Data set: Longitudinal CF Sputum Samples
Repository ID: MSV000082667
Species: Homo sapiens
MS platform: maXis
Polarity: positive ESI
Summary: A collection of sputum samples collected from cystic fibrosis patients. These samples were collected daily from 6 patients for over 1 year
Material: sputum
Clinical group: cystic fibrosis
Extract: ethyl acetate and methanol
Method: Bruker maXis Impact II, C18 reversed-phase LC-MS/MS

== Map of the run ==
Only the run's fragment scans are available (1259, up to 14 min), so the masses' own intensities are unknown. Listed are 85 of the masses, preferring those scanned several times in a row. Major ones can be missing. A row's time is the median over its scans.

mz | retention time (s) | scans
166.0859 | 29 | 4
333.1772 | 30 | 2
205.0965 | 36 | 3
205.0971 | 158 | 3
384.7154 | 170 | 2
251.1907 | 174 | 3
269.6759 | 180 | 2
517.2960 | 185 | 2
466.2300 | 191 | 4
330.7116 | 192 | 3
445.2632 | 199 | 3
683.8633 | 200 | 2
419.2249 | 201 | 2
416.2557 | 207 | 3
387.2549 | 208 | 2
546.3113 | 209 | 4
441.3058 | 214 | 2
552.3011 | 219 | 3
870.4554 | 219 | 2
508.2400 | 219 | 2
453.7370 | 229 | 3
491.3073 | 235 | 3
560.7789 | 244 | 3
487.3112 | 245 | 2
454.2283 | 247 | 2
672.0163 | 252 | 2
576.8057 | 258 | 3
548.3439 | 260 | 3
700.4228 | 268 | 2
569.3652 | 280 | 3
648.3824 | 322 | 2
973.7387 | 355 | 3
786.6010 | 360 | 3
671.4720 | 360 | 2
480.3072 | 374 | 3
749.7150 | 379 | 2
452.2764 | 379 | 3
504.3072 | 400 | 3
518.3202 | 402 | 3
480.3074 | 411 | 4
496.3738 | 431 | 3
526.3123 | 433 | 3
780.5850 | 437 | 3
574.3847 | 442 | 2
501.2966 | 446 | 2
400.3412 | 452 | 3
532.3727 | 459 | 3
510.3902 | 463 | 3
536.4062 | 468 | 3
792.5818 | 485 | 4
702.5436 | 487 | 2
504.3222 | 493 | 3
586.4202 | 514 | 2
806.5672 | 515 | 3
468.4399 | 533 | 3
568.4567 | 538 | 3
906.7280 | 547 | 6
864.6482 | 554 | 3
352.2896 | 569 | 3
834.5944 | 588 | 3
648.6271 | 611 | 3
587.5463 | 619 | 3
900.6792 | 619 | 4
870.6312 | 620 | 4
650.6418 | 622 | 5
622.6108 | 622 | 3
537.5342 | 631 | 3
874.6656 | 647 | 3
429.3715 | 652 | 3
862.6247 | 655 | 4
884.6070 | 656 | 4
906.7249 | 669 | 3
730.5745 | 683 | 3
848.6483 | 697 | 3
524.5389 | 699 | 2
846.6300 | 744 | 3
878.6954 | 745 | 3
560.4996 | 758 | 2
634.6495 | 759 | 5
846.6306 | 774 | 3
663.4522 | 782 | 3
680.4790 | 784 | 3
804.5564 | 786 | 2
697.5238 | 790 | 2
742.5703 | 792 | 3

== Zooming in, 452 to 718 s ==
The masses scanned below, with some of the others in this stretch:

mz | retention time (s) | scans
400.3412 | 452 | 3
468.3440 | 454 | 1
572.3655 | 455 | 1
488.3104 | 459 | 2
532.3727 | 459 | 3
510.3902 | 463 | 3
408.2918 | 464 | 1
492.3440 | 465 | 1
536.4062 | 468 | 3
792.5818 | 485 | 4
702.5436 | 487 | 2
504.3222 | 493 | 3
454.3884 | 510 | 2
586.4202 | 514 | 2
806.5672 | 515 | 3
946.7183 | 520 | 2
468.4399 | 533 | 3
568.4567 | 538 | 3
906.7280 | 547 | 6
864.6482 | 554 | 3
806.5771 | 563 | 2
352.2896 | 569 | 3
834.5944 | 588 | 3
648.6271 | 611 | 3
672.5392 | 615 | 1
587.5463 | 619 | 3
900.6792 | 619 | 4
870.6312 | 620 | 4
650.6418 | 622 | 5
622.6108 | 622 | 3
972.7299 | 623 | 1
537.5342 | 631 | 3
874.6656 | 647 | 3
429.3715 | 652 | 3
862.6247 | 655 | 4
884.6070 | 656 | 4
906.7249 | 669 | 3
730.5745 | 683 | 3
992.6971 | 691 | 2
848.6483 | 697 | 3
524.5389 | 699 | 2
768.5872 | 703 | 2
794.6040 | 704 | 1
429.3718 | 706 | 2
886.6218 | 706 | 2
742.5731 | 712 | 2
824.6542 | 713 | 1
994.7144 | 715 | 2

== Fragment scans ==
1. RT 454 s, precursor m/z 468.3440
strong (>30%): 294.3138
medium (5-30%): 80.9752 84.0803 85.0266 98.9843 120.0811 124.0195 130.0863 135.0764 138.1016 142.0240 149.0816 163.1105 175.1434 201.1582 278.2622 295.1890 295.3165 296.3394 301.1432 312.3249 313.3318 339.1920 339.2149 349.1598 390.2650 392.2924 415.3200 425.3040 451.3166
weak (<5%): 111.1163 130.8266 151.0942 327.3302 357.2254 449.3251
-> Tentatively the lipid LPE O-18:0 (C23H50NO6P, [M+H]+). Confidence 0.58.
Peak assignments:
84.0803 C5H10N+
98.9843 H4O4P+
111.1163 C8H15+
120.0811 C8H10N+
130.0863 C6H12NO2+
294.3138 C20H40N+
312.3249 C20H42NO+ (C3H9O5P lost)
339.1920 C15H32O6P+ (C8H19N lost)
392.2924 C20H43NO4P+ (C3H8O2 lost)
425.3040 C21H46O6P+ (C2H5N lost)
451.3166 C23H48O6P+ (NH3 lost)

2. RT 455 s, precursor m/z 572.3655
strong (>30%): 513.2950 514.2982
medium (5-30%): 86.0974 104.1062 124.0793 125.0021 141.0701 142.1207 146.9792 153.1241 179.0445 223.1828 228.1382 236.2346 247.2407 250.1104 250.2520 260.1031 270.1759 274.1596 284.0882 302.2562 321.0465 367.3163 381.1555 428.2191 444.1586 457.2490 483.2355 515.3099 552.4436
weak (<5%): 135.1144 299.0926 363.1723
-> Ion C28H56NNaO7P+, likely [M+Na]+ of C28H56NO7P; structure open. Confidence 0.83. Class: Glycerophospholipids.
Peak assignments:
104.1062 C5H14NO+
141.0701 C11H9+
153.1241 C8H18NaO+
179.0445 C4H13NaO4P+
228.1382 C15H18NO+
236.2346 C14H31NNa+
250.2520 C17H32N+
367.3163 C21H44NaO3+
428.2191 C19H36NNaO6P+ (C9H20O lost)
513.2950 C25H47NaO7P+ (C3H9N lost)
515.3099 C25H49NaO7P+ (C3H7N lost)

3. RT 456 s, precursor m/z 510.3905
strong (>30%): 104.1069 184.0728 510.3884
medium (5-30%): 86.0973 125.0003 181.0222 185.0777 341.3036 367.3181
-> Likely the lipid LPC O-18:0 (C26H56NO6P, [M+H]+). Confidence 0.74.
Peak assignments:
86.0973 C5H12N+
104.1069 C5H14NO+
125.0003 C2H6O4P+
341.3036 C21H41O3+
510.3884 C26H57NO6P+ (precursor)

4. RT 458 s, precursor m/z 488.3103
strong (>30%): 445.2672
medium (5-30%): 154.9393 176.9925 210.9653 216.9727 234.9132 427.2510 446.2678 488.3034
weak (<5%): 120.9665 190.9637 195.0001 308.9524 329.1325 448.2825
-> Tentatively the lipid LPE O-18:1 (C23H48NO6P, [M+Na]+). This scan alone may not settle the call. Confidence 0.54.
Peak assignments:
176.9925 C3H7NaO5P+
445.2672 C21H43NaO6P+ (C2H5N lost)

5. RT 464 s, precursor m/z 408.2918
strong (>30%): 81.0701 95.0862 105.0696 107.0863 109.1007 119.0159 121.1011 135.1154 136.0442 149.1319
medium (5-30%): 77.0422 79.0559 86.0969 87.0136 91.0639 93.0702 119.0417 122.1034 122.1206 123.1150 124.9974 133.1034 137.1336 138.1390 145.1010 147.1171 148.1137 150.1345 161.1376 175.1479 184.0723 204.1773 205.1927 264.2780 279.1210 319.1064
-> Ion formula C24H42NO2S+; adduct and structure open. Confidence 0.97. Class: Prenol lipids.
Peak assignments:
77.0422 C3H9S+
81.0701 C6H9+
86.0969 C5H12N+
93.0702 C7H9+
95.0862 C7H11+
105.0696 C8H9+
107.0863 C8H11+
109.1007 C8H13+
119.0159 C4H7O2S+
121.1011 C9H13+
145.1010 C11H13+
147.1171 C11H15+
149.1319 C11H17+
175.1479 C13H19+
204.1773 C11H26NS+

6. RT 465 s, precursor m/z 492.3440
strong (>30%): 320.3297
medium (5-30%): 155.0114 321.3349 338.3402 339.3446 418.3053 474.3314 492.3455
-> Likely the lipid LPE O-20:2 (C25H50NO6P, [M+H]+). Confidence 0.88.
Peak assignments:
320.3297 C22H42N+ (C3H9O6P lost)
338.3402 C22H44NO+ (C3H7O5P lost)
474.3314 C25H49NO5P+ (H2O lost)
492.3455 C25H51NO6P+ (precursor)

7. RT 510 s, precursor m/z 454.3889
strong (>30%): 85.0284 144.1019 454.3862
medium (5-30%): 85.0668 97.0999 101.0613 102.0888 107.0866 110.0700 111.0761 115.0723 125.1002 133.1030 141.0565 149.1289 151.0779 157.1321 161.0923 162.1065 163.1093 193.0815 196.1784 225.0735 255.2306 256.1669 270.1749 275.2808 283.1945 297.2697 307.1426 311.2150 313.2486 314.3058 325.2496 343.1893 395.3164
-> acylcarnitine; CAR 20:1; C27H51NO4; [M+H]+.
Peak assignments:
85.0284 C4H5O2+
144.1019 C7H14NO2+
255.2306 C16H31O2+ (C11H21NO2 lost)
314.3058 C19H40NO2+ (C8H12O2 lost)
395.3164 C24H43O4+ (C3H9N lost)
454.3862 C27H52NO4+ (precursor)

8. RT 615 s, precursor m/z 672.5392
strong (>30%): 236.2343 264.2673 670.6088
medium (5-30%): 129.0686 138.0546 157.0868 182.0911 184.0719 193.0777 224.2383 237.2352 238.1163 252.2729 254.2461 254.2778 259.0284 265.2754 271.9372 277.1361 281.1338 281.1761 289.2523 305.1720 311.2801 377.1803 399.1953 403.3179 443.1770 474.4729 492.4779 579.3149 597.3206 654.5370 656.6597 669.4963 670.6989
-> Level 3: HexCer 18:1;O2/14:0 | C38H73NO8 | [M+H]+.
Peak assignments:
138.0546 C7H8NO2+
157.0868 C8H13O3+
224.2383 C15H30N+
264.2673 C18H34N+
289.2523 C20H33O+
492.4779 C32H62NO2+ (C6H12O6 lost)

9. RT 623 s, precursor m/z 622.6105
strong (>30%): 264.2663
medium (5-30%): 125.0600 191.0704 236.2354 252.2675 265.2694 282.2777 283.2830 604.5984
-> Fragments are those of a ceramide. Mass fits Cer 18:1;O2/22:0, C40H79NO3, as [M+H]+.
Peak assignments:
125.0600 C7H9O2+
252.2675 C17H34N+
282.2777 C18H36NO+

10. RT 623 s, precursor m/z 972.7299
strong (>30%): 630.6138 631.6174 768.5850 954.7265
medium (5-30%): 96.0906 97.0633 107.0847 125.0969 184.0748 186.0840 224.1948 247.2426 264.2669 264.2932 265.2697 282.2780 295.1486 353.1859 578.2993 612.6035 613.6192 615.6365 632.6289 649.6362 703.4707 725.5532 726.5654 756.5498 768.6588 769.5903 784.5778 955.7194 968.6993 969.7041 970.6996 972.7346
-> Ion formula C54H102NO13+; adduct and structure open.

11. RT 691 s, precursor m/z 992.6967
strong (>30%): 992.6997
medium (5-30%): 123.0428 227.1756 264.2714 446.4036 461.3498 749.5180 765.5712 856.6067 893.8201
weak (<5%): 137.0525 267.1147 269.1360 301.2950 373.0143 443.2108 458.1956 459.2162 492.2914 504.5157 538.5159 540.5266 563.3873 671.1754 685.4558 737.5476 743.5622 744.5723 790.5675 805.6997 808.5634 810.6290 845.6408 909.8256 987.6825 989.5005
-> Best ion formula, uncertain: C54H99NNaO13+. Another ion of the same compound would help confirm this.

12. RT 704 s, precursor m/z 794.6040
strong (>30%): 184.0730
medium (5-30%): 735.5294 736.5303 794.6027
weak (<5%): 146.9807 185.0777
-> Ion C46H85NO7P+, likely [M+H]+ of C46H84NO7P; structure open. Confidence 0.84. Class: Glycerophospholipids. This scan alone may not settle the call.
Peak assignments:
735.5294 C43H76O7P+ (C3H9N lost)
794.6027 C46H85NO7P+ (precursor)

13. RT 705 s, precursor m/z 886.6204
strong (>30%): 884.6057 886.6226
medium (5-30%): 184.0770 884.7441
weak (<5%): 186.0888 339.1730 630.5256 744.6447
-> Ion formula C46H89NNaO13+; adduct and structure open. Another ion of the same compound would help confirm this.

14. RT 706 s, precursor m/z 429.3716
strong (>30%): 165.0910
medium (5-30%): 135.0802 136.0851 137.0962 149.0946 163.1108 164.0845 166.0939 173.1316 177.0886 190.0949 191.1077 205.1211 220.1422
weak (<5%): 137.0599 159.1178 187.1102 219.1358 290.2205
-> Ion formula C29H49O2+; adduct and structure open. This scan alone may not settle the call. Confidence 0.97.
Peak assignments:
135.0802 C9H11O+
137.0599 C8H9O2+
137.0962 C9H13O+
163.1108 C11H15O+
165.0910 C10H13O2+
173.1316 C13H17+
205.1211 C13H17O2+

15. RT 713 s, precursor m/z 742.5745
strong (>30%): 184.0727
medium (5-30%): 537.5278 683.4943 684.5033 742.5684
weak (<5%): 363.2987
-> Likely the lipid PC O-34:3 (C42H80NO7P, [M+H]+). Confidence 0.76.

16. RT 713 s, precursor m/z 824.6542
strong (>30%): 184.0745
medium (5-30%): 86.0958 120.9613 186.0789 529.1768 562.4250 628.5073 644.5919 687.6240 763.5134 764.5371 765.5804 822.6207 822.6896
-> Best ion formula, uncertain: C48H91NO7P+. This scan alone may not settle the call.

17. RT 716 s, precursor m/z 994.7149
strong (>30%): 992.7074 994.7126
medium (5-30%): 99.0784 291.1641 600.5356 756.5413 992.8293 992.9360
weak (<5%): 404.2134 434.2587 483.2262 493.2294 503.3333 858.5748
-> Ion formula C54H101NNaO13+; adduct and structure open. Another ion of the same compound would help confirm this.

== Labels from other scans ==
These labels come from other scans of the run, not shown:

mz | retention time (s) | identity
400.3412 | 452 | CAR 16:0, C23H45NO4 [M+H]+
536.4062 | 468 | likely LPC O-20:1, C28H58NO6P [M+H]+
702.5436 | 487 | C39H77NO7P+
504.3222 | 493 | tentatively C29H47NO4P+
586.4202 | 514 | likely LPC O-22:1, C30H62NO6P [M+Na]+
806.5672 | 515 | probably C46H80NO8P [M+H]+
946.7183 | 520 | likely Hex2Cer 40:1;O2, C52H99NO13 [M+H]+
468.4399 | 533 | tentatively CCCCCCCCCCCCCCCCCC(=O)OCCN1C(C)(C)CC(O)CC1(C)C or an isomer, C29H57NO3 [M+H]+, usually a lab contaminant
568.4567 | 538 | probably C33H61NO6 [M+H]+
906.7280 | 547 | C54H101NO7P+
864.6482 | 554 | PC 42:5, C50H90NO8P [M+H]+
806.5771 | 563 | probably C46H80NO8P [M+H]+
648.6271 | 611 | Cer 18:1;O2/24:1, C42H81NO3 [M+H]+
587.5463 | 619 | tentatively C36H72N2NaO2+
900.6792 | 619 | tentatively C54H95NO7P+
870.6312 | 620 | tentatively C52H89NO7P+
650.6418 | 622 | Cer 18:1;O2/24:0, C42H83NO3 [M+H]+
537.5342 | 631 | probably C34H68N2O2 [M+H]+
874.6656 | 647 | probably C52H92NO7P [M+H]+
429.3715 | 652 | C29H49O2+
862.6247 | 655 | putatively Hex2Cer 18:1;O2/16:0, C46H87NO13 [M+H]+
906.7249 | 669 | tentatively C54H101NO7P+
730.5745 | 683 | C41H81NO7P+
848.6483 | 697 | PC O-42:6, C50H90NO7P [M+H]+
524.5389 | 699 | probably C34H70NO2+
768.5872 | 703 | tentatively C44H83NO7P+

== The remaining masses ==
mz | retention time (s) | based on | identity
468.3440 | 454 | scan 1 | tentatively LPE O-18:0, C23H50NO6P [M+H]+
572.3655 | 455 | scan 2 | probably C28H56NO7P [M+Na]+
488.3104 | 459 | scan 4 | tentatively LPE O-18:1, C23H48NO6P [M+Na]+
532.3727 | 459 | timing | probably [M+Na]+ of the molecule that gives 510.3902 (likely LPC O-18:0)
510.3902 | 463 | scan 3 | likely LPC O-18:0, C26H56NO6P [M+H]+
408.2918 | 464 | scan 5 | C24H42NO2S+
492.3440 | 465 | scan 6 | likely LPE O-20:2, C25H50NO6P [M+H]+
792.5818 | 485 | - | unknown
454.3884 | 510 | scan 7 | CAR 20:1, C27H51NO4 [M+H]+
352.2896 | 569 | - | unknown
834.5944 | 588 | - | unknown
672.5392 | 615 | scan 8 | HexCer 18:1;O2/14:0, C38H73NO8 [M+H]+
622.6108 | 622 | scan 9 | Cer 18:1;O2/22:0, C40H79NO3 [M+H]+
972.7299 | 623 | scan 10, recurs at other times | probably C54H102NO13+ (perhaps background, or a peak's tail)
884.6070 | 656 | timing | probably [M+Na]+ of the molecule that gives 862.6247 (putatively Hex2Cer 18:1;O2/16:0)
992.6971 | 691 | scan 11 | tentatively C54H99NNaO13+
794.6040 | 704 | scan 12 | probably C46H84NO7P [M+H]+
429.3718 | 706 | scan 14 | probably C29H49O2+
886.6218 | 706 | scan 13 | probably C46H89NNaO13+
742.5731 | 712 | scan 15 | likely PC O-34:3, C42H80NO7P [M+H]+
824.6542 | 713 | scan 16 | tentatively C48H91NO7P+
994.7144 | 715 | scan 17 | probably C54H101NNaO13+

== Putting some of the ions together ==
- At 463 s, 2 masses probably come from one molecule, likely LPC O-18:0 (C26H56NO6P): 510.3902 [M+H]+ and 532.3727 [M+Na]+.
- At 655 s, 2 masses probably come from one molecule, putatively Hex2Cer 18:1;O2/16:0 (C46H87NO13): 862.6247 [M+H]+ and 884.6070 [M+Na]+.